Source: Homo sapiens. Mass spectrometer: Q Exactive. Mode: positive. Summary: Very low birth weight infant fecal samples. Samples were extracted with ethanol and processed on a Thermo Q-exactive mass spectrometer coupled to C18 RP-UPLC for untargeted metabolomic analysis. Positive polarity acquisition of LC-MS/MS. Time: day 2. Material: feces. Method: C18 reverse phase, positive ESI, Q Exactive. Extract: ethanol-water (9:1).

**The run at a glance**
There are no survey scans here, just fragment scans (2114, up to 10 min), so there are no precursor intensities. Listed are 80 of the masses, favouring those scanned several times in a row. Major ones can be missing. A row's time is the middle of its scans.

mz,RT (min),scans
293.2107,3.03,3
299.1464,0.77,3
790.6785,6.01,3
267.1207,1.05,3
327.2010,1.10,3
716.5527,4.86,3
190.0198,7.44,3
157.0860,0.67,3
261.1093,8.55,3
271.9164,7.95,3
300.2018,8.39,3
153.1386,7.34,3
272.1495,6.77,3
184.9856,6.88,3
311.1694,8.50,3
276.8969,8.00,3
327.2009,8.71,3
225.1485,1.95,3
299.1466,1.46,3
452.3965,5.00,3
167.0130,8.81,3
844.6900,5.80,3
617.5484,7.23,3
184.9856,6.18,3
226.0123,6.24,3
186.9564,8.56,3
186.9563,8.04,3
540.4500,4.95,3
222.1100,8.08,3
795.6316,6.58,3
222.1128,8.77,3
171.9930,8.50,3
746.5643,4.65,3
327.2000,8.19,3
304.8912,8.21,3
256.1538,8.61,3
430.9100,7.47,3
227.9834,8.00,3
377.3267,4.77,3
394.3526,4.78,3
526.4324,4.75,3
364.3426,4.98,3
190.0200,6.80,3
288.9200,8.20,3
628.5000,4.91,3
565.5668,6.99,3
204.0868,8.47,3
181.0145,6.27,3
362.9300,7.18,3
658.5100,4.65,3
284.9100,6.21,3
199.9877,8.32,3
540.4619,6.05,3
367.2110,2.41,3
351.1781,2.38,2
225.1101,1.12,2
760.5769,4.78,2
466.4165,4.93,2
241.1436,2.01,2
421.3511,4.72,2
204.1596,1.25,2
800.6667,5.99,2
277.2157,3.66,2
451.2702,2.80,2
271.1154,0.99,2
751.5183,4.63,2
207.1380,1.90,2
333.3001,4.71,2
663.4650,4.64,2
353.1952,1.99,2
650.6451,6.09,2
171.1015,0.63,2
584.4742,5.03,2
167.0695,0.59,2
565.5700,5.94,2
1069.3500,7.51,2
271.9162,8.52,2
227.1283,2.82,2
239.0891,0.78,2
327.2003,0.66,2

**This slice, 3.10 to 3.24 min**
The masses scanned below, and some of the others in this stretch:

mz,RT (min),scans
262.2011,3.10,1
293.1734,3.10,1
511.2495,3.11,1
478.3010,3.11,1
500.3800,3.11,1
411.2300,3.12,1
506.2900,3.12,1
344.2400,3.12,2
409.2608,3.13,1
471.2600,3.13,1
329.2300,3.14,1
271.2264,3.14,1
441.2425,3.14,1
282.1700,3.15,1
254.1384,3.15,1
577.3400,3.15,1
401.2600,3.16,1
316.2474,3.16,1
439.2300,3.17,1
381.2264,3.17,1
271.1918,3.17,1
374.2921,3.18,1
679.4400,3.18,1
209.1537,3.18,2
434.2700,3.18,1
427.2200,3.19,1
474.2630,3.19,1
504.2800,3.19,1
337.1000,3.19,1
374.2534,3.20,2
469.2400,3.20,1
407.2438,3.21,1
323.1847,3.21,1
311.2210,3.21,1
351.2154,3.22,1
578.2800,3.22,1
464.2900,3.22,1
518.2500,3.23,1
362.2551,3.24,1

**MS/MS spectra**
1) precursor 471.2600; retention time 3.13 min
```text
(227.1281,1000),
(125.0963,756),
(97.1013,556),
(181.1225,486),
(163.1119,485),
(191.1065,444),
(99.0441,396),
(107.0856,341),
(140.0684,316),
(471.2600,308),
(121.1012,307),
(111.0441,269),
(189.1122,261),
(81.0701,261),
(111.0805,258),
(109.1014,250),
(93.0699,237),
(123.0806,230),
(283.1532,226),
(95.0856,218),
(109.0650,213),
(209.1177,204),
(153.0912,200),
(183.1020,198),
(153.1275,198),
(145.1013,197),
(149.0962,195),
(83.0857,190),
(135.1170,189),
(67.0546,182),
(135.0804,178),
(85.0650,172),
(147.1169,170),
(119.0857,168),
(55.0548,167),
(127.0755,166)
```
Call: Best ion formula, uncertain: C24H39O9+.
Annotated peaks: m/z 55.0548 C4H7+ | m/z 67.0546 C5H7+ | m/z 81.0701 C6H9+ | m/z 83.0857 C6H11+ | m/z 85.0650 C5H9O+ | m/z 93.0699 C7H9+ | m/z 95.0856 C7H11+ | m/z 97.1013 C7H13+ | m/z 99.0441 C5H7O2+ | m/z 107.0856 C8H11+ | m/z 109.0650 C7H9O+ | m/z 109.1014 C8H13+ | m/z 111.0441 C6H7O2+ | m/z 111.0805 C7H11O+ | m/z 119.0857 C9H11+ | m/z 121.1012 C9H13+ | m/z 123.0806 C8H11O+ | m/z 125.0963 C8H13O+ | m/z 127.0755 C7H11O2+ | m/z 135.0804 C9H11O+ | m/z 135.1170 C10H15+ | m/z 145.1013 C11H13+ | m/z 147.1169 C11H15+ | m/z 149.0962 C10H13O+ | m/z 153.0912 C9H13O2+ | m/z 153.1275 C10H17O+ | m/z 163.1119 C11H15O+ | m/z 181.1225 C11H17O2+ | m/z 183.1020 C10H15O3+ | m/z 189.1122 C9H17O4+ | m/z 191.1065 C12H15O2+ | m/z 209.1177 C12H17O3+ | m/z 227.1281 C12H19O4+ | m/z 283.1532 C15H23O5+ | m/z 471.2600 C24H39O9+ (precursor)

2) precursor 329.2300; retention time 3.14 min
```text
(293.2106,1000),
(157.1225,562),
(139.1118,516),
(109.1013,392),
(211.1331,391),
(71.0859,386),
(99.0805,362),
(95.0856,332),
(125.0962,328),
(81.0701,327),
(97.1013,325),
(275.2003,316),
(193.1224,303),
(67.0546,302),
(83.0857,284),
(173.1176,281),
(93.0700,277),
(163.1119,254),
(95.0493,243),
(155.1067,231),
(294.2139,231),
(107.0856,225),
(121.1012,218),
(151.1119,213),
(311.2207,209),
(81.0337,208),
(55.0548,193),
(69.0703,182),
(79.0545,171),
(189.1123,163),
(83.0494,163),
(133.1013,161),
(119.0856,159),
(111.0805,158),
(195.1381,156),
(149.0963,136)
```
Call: C18H33O5+; most likely C18H32O5 as [M+H]+. No structure assigned.
Annotated peaks: m/z 55.0548 C4H7+ | m/z 67.0546 C5H7+ | m/z 69.0703 C5H9+ | m/z 71.0859 C5H11+ | m/z 79.0545 C6H7+ | m/z 81.0337 C5H5O+ | m/z 81.0701 C6H9+ | m/z 83.0494 C5H7O+ | m/z 83.0857 C6H11+ | m/z 93.0700 C7H9+ | m/z 95.0493 C6H7O+ | m/z 95.0856 C7H11+ | m/z 97.1013 C7H13+ | m/z 99.0805 C6H11O+ | m/z 107.0856 C8H11+ | m/z 109.1013 C8H13+ | m/z 111.0805 C7H11O+ | m/z 119.0856 C9H11+ | m/z 121.1012 C9H13+ | m/z 125.0962 C8H13O+ | m/z 133.1013 C10H13+ | m/z 139.1118 C9H15O+ | m/z 149.0963 C10H13O+ | m/z 151.1119 C10H15O+ | m/z 155.1067 C9H15O2+ | m/z 157.1225 C9H17O2+ | m/z 163.1119 C11H15O+ | m/z 173.1176 C9H17O3+ | m/z 189.1123 C9H17O4+ | m/z 195.1381 C12H19O2+ | m/z 211.1331 C12H19O3+ | m/z 275.2003 C18H27O2+ (loss of 3 H2O) | m/z 293.2106 C18H29O3+ (loss of 2 H2O) | m/z 311.2207 C18H31O4+ (loss of H2O)

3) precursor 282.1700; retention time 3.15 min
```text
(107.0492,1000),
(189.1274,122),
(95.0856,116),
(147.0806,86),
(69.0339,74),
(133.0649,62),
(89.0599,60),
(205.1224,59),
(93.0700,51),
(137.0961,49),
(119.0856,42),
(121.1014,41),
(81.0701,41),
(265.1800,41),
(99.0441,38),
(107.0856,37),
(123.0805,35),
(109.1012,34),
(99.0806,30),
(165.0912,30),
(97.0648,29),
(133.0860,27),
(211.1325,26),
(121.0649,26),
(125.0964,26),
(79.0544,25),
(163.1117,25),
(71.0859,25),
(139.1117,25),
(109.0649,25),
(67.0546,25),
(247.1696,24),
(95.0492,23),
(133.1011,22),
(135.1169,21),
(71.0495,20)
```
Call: C15H24NO4+; most likely C15H20O4 as [M+NH4]+. No structure assigned.
Annotated peaks: m/z 69.0339 C4H5O+ | m/z 81.0701 C6H9+ | m/z 93.0700 C7H9+ | m/z 95.0856 C7H11+ | m/z 107.0492 C7H7O+ | m/z 119.0856 C9H11+ | m/z 121.1014 C9H13+ | m/z 133.0649 C9H9O+ | m/z 137.0961 C9H13O+ | m/z 147.0806 C10H11O+ | m/z 189.1274 C13H17O+ (loss of C2H7NO3) | m/z 205.1224 C13H17O2+ (loss of C2H7NO2)

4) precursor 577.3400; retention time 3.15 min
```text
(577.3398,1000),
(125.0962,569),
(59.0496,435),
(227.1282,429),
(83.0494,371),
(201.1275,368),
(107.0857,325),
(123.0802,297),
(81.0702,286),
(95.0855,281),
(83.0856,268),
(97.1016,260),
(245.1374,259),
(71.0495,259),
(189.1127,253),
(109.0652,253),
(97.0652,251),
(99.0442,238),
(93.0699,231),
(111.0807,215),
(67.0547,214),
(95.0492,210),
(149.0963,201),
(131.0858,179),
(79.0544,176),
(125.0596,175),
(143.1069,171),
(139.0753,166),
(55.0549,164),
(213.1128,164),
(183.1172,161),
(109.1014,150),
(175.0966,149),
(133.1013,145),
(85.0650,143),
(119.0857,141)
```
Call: Composition C32H49O9+; not identified further. A better scan would help confirm this.
Annotated peaks: m/z 55.0549 C4H7+ | m/z 59.0496 C3H7O+ | m/z 67.0547 C5H7+ | m/z 71.0495 C4H7O+ | m/z 79.0544 C6H7+ | m/z 81.0702 C6H9+ | m/z 83.0494 C5H7O+ | m/z 83.0856 C6H11+ | m/z 85.0650 C5H9O+ | m/z 93.0699 C7H9+ | m/z 95.0492 C6H7O+ | m/z 95.0855 C7H11+ | m/z 97.0652 C6H9O+ | m/z 97.1016 C7H13+ | m/z 99.0442 C5H7O2+ | m/z 107.0857 C8H11+ | m/z 109.0652 C7H9O+ | m/z 109.1014 C8H13+ | m/z 111.0807 C7H11O+ | m/z 119.0857 C9H11+ | m/z 123.0802 C8H11O+ | m/z 125.0596 C7H9O2+ | m/z 125.0962 C8H13O+ | m/z 131.0858 C10H11+ | m/z 133.1013 C10H13+ | m/z 139.0753 C8H11O2+ | m/z 143.1069 C8H15O2+ | m/z 149.0963 C10H13O+ | m/z 175.0966 C8H15O4+ | m/z 183.1172 C14H15+ | m/z 189.1127 C9H17O4+ | m/z 201.1275 C14H17O+ | m/z 213.1128 C11H17O4+ | m/z 227.1282 C12H19O4+ | m/z 245.1374 C12H21O5+ | m/z 577.3398 C32H49O9+ (precursor)

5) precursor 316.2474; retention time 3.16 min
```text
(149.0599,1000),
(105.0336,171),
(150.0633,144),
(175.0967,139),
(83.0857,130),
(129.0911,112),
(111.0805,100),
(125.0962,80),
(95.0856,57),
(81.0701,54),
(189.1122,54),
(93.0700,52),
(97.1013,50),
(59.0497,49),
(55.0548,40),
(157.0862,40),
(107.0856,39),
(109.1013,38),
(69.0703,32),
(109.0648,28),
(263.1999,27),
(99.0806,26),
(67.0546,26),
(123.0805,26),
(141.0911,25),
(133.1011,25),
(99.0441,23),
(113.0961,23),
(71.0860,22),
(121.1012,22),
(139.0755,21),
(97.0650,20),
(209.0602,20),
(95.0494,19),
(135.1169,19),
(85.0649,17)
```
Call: Composition C17H34NO4+; not identified further. A better scan would help confirm this.
Annotated peaks: m/z 55.0548 C4H7+ | m/z 59.0497 C3H7O+ | m/z 81.0701 C6H9+ | m/z 83.0857 C6H11+ | m/z 93.0700 C7H9+ | m/z 95.0856 C7H11+ | m/z 97.1013 C7H13+ | m/z 105.0336 C7H5O+ | m/z 111.0805 C7H11O+ | m/z 125.0962 C8H13O+ | m/z 129.0911 C7H13O2+ | m/z 149.0599 C9H9O2+ | m/z 157.0862 C8H13O3+ | m/z 175.0967 C8H15O4+ | m/z 189.1122 C9H17O4+

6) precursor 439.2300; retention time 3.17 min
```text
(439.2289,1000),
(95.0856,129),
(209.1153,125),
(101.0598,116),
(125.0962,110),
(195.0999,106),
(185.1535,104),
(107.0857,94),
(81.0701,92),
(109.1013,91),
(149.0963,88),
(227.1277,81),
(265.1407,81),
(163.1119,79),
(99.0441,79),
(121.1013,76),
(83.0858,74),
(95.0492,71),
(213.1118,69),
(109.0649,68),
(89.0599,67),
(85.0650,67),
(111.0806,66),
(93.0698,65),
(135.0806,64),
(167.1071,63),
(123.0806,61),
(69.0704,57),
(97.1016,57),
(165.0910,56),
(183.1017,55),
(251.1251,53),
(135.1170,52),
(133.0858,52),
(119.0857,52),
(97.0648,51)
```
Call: C21H36NaO8+; most likely C21H36O8 as [M+Na]+. No structure assigned. A better scan would help confirm this.
Annotated peaks: m/z 69.0704 C5H9+ | m/z 81.0701 C6H9+ | m/z 83.0858 C6H11+ | m/z 85.0650 C5H9O+ | m/z 89.0599 C4H9O2+ | m/z 93.0698 C7H9+ | m/z 95.0492 C6H7O+ | m/z 95.0856 C7H11+ | m/z 97.0648 C6H9O+ | m/z 97.1016 C7H13+ | m/z 99.0441 C5H7O2+ | m/z 101.0598 C5H9O2+ | m/z 107.0857 C8H11+ | m/z 109.0649 C7H9O+ | m/z 109.1013 C8H13+ | m/z 111.0806 C7H11O+ | m/z 119.0857 C9H11+ | m/z 121.1013 C9H13+ | m/z 123.0806 C8H11O+ | m/z 125.0962 C8H13O+ | m/z 133.0858 C6H13O3+ | m/z 135.0806 C9H11O+ | m/z 135.1170 C10H15+ | m/z 149.0963 C10H13O+ | m/z 163.1119 C11H15O+ | m/z 165.0910 C10H13O2+ | m/z 167.1071 C10H15O2+ | m/z 183.1017 C10H15O3+ | m/z 185.1535 C11H21O2+ | m/z 195.0999 C9H16NaO3+ | m/z 209.1153 C10H18NaO3+ | m/z 213.1118 C11H17O4+ | m/z 227.1277 C12H19O4+ | m/z 251.1251 C12H20NaO4+ | m/z 265.1407 C13H22NaO4+ | m/z 439.2289 C21H36NaO8+ (precursor)

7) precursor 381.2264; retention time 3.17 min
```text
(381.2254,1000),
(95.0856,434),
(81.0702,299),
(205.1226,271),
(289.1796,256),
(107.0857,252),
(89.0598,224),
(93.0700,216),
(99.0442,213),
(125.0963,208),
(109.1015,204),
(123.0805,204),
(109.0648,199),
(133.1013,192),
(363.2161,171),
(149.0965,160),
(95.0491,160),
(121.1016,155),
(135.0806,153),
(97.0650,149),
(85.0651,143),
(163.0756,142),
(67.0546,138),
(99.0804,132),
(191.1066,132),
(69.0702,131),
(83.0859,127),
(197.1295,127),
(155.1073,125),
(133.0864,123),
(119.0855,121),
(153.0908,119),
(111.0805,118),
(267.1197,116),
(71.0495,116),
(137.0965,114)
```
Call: Tentatively the lipid MG 18:5;O2 (C21H32O6, [M+H]+). A better scan would help confirm this.
Annotated peaks: m/z 67.0546 C5H7+ | m/z 69.0702 C5H9+ | m/z 71.0495 C4H7O+ | m/z 81.0702 C6H9+ | m/z 83.0859 C6H11+ | m/z 85.0651 C5H9O+ | m/z 93.0700 C7H9+ | m/z 95.0491 C6H7O+ | m/z 95.0856 C7H11+ | m/z 97.0650 C6H9O+ | m/z 99.0442 C5H7O2+ | m/z 99.0804 C6H11O+ | m/z 107.0857 C8H11+ | m/z 109.0648 C7H9O+ | m/z 109.1015 C8H13+ | m/z 111.0805 C7H11O+ | m/z 119.0855 C9H11+ | m/z 121.1016 C9H13+ | m/z 123.0805 C8H11O+ | m/z 125.0963 C8H13O+ | m/z 133.1013 C10H13+ | m/z 135.0806 C9H11O+ | m/z 137.0965 C9H13O+ | m/z 149.0965 C10H13O+ | m/z 153.0908 C9H13O2+ | m/z 155.1073 C9H15O2+ | m/z 163.0756 C10H11O2+ | m/z 191.1066 C12H15O2+ | m/z 205.1226 C13H17O2+ | m/z 289.1796 C18H25O3+ (loss of C3H8O3) | m/z 363.2161 C21H31O5+ (loss of H2O) | m/z 381.2254 C21H33O6+ (precursor)

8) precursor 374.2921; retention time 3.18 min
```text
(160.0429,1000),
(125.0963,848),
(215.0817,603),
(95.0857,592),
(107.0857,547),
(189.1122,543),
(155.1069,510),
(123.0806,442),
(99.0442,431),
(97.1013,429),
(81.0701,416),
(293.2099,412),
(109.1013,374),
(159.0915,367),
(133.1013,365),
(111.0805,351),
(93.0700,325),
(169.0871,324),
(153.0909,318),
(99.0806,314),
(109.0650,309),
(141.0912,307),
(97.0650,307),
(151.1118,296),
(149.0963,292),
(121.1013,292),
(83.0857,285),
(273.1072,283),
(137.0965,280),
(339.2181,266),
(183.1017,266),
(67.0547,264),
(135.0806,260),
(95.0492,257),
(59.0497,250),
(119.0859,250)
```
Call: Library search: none. Formula: undetermined. Fragments with one fitting formula: 159.0915 C10H11N2+, 133.1013 C10H13+, 121.1013 C9H13+, 119.0859 C9H11+, 109.1013 C8H13+, 107.0857 C8H11+, 97.1013 C7H13+, 95.0857 C7H11+, 93.0700 C7H9+, 83.0857 C6H11+, 81.0701 C6H9+, 67.0547 C5H7+, 59.0497 C3H7O+.

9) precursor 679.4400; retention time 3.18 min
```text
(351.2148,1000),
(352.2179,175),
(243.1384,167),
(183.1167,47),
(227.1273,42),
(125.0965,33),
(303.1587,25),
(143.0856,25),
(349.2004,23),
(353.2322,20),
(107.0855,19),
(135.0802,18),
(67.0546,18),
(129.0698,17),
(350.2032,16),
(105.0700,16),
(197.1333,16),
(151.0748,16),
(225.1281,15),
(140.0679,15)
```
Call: Elutes with scan 2, and the two masses fit one molecule, C18H32O5, as [M+H]+ there and [2M+Na]+ here. Going by this scan only: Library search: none. Ranked ion formulas (unconfirmed): C38H63O10+ 0.19.

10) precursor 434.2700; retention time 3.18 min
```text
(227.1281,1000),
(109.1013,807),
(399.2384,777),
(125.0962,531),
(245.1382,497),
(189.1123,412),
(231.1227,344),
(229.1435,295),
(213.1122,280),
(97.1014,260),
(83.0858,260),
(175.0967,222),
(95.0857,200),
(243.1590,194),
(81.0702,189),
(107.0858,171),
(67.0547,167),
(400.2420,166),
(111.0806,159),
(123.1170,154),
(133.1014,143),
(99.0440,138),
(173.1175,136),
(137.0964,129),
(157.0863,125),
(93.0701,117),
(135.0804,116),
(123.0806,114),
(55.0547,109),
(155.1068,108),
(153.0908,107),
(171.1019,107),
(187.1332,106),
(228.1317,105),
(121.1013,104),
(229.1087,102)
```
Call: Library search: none. Formula: undetermined. Fragments with one fitting formula: 133.1014 C10H13+, 123.1170 C9H15+, 121.1013 C9H13+, 109.1013 C8H13+, 107.0858 C8H11+, 97.1014 C7H13+, 95.0857 C7H11+, 93.0701 C7H9+, 83.0858 C6H11+, 81.0702 C6H9+, 67.0547 C5H7+, 55.0547 C4H7+.

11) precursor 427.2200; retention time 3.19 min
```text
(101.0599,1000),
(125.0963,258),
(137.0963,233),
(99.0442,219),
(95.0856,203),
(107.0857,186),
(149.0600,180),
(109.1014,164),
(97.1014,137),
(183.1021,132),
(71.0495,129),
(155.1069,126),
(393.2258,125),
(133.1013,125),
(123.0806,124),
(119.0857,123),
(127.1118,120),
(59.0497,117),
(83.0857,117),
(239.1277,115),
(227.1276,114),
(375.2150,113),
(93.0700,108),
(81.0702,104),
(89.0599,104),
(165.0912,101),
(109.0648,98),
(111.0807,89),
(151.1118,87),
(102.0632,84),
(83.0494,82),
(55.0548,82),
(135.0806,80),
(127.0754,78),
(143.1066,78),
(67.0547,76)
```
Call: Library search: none. Ranked ion formulas (unconfirmed): C18H35O11+ 0.10. Fragments with one fitting formula: 133.1013 C10H13+, 119.0857 C9H11+, 109.1014 C8H13+, 107.0857 C8H11+, 97.1014 C7H13+, 95.0856 C7H11+, 93.0700 C7H9+, 89.0599 C4H9O2+, 83.0857 C6H11+, 81.0702 C6H9+, 67.0547 C5H7+, 59.0497 C3H7O+, 55.0548 C4H7+.

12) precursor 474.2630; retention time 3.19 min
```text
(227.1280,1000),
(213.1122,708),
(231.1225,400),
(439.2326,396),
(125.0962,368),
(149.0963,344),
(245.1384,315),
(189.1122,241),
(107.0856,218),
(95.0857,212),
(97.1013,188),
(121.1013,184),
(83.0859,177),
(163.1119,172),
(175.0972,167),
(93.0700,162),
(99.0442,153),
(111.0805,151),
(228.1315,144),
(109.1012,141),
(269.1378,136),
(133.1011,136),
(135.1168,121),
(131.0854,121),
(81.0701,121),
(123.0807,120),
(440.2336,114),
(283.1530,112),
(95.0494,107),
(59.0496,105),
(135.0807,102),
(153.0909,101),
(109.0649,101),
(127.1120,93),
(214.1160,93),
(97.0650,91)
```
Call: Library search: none. Formula: undetermined. Fragments with one fitting formula: 135.1168 C10H15+, 133.1011 C10H13+, 131.0854 C10H11+, 121.1013 C9H13+, 109.1012 C8H13+, 107.0856 C8H11+, 97.1013 C7H13+, 95.0857 C7H11+, 93.0700 C7H9+, 83.0859 C6H11+, 81.0701 C6H9+, 59.0496 C3H7O+.

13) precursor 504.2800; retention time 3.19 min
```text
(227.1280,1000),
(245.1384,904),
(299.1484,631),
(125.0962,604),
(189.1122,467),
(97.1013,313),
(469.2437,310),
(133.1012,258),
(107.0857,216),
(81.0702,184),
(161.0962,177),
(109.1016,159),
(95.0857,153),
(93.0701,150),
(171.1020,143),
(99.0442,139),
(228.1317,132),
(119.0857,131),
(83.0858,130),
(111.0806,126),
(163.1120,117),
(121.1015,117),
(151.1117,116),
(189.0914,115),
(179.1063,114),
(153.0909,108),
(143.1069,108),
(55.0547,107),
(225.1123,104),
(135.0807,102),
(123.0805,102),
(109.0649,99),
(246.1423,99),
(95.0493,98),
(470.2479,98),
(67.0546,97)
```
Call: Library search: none. Ranked ion formulas (unconfirmed): C24H42NO10+ 0.46. Losses from the precursor: H2O + NH3 to 469.2437. Fragments with one fitting formula: 133.1012 C10H13+, 121.1015 C9H13+, 119.0857 C9H11+, 109.1016 C8H13+, 107.0857 C8H11+, 97.1013 C7H13+, 95.0857 C7H11+, 93.0701 C7H9+, 83.0858 C6H11+, 81.0702 C6H9+, 67.0546 C5H7+, 55.0547 C4H7+.

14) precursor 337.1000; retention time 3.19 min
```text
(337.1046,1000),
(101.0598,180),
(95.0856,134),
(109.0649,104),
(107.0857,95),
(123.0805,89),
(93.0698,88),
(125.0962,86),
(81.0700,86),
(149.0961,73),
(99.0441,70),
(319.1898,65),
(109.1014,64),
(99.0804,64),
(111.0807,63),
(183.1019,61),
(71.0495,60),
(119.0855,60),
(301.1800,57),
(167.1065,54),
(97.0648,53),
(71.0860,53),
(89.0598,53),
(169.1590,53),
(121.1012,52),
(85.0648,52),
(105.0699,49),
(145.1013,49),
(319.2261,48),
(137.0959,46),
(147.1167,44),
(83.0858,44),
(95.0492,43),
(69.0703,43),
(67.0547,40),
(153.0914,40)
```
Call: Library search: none. Ranked ion formulas (unconfirmed): C20H18O3P+ 0.19. Fragments with one fitting formula: 145.1013 C11H13+, 121.1012 C9H13+, 119.0855 C9H11+, 109.1014 C8H13+, 107.0857 C8H11+, 105.0699 C8H9+, 95.0856 C7H11+, 93.0698 C7H9+, 89.0598 C4H9O2+, 83.0858 C6H11+, 81.0700 C6H9+, 71.0860 C5H11+, 69.0703 C5H9+, 67.0547 C5H7+.

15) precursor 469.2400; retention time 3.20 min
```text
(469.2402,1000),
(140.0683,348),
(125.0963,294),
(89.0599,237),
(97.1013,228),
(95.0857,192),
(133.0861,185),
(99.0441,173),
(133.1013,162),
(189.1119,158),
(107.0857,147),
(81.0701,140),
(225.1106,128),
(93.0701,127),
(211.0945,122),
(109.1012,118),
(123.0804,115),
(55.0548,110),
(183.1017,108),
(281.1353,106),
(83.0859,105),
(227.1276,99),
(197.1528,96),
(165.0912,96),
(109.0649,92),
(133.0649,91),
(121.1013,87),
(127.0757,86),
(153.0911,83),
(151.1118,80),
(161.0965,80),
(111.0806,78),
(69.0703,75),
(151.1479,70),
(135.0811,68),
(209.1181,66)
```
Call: Best ion formula, uncertain: C22H38NaO9+.
Annotated peaks: m/z 55.0548 C4H7+ | m/z 69.0703 C5H9+ | m/z 81.0701 C6H9+ | m/z 83.0859 C6H11+ | m/z 89.0599 C4H9O2+ | m/z 93.0701 C7H9+ | m/z 95.0857 C7H11+ | m/z 97.1013 C7H13+ | m/z 99.0441 C5H7O2+ | m/z 107.0857 C8H11+ | m/z 109.0649 C7H9O+ | m/z 109.1012 C8H13+ | m/z 111.0806 C7H11O+ | m/z 121.1013 C9H13+ | m/z 123.0804 C8H11O+ | m/z 125.0963 C8H13O+ | m/z 127.0757 C7H11O2+ | m/z 133.0649 C9H9O+ | m/z 133.0861 C6H13O3+ | m/z 133.1013 C10H13+ | m/z 135.0811 C9H11O+ | m/z 151.1118 C10H15O+ | m/z 151.1479 C11H19+ | m/z 153.0911 C9H13O2+ | m/z 161.0965 C11H13O+ | m/z 165.0912 C10H13O2+ | m/z 183.1017 C10H15O3+ | m/z 189.1119 C9H17O4+ | m/z 197.1528 C12H21O2+ | m/z 209.1181 C12H17O3+ | m/z 211.0945 C9H16NaO4+ | m/z 225.1106 C10H18NaO4+ | m/z 227.1276 C12H19O4+ | m/z 281.1353 C13H22NaO5+ | m/z 469.2402 C22H38NaO9+ (precursor)

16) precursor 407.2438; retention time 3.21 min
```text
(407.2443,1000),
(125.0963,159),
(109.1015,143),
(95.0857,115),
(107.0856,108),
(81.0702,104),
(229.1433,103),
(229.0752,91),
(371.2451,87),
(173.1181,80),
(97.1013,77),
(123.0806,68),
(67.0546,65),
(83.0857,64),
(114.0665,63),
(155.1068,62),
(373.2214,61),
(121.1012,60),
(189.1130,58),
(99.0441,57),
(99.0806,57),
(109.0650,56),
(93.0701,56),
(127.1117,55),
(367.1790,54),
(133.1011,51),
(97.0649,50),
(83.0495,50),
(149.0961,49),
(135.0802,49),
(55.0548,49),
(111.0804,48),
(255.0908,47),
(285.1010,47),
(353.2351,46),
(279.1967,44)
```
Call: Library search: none. Ranked ion formulas (unconfirmed): C23H35O6+ 0.52. If right, neutral C23H34O6, [M+H]+. If C23H35O6+: fragment formulas: 353.2351 C20H33O5+, 279.1967 C17H27O3+, 229.1433 C12H21O4+, 189.1130 C9H17O4+, 173.1181 C9H17O3+, 155.1068 C9H15O2+, 149.0961 C10H13O+, 135.0802 C9H11O+, 133.1011 C10H13+, 127.1117 C8H15O+, 125.0963 C8H13O+, 123.0806 C8H11O+, 121.1012 C9H13+, 111.0804 C7H11O+, 109.1015 C8H13+, 109.0650 C7H9O+, 107.0856 C8H11+, 99.0806 C6H11O+, 99.0441 C5H7O2+, 97.1013 C7H13+, 97.0649 C6H9O+, 95.0857 C7H11+, 93.0701 C7H9+, 83.0857 C6H11+, 83.0495 C5H7O+, 81.0702 C6H9+, 67.0546 C5H7+, 55.0548 C4H7+.

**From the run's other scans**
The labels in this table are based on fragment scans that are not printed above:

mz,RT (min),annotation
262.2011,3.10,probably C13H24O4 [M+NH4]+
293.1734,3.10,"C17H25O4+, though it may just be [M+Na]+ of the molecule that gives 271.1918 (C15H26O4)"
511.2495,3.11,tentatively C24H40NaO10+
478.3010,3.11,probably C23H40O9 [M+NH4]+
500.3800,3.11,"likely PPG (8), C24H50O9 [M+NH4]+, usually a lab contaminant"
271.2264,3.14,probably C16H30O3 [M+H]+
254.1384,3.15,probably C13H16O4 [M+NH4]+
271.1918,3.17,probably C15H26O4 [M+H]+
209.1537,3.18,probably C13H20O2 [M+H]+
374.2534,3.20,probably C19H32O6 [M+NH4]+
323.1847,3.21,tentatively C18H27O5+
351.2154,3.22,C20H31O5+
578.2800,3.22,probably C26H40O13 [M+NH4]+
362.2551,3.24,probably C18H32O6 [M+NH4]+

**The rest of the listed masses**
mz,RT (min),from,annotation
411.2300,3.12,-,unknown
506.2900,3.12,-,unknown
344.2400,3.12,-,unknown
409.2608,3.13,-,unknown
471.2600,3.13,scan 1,tentatively C24H39O9+
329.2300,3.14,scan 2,probably C18H32O5 [M+H]+
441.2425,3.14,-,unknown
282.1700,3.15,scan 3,probably C15H20O4 [M+NH4]+
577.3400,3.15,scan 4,probably C32H49O9+
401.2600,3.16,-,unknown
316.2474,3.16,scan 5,probably C17H34NO4+
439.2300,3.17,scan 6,probably C21H36O8 [M+Na]+
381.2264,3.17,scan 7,"tentatively MG 18:5;O2, C21H32O6 [M+H]+"
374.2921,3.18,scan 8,unknown
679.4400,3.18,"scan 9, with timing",probably [2M+Na]+ of the molecule that gives 329.2300 (C18H32O5)
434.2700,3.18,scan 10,unknown
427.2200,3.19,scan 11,unknown
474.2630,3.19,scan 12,unknown
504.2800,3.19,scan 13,unknown
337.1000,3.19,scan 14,unknown
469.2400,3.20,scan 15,tentatively C22H38NaO9+
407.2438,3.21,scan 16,unknown
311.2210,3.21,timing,probably [M+H-H2O]+ of the molecule that gives 329.2300 (C18H32O5)
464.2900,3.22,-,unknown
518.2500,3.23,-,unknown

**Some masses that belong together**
- At 3.14 min, 3 masses probably come from one molecule, C18H32O5: 329.2300 [M+H]+, 311.2210 [M+H-H2O]+ and 679.4400 [2M+Na]+.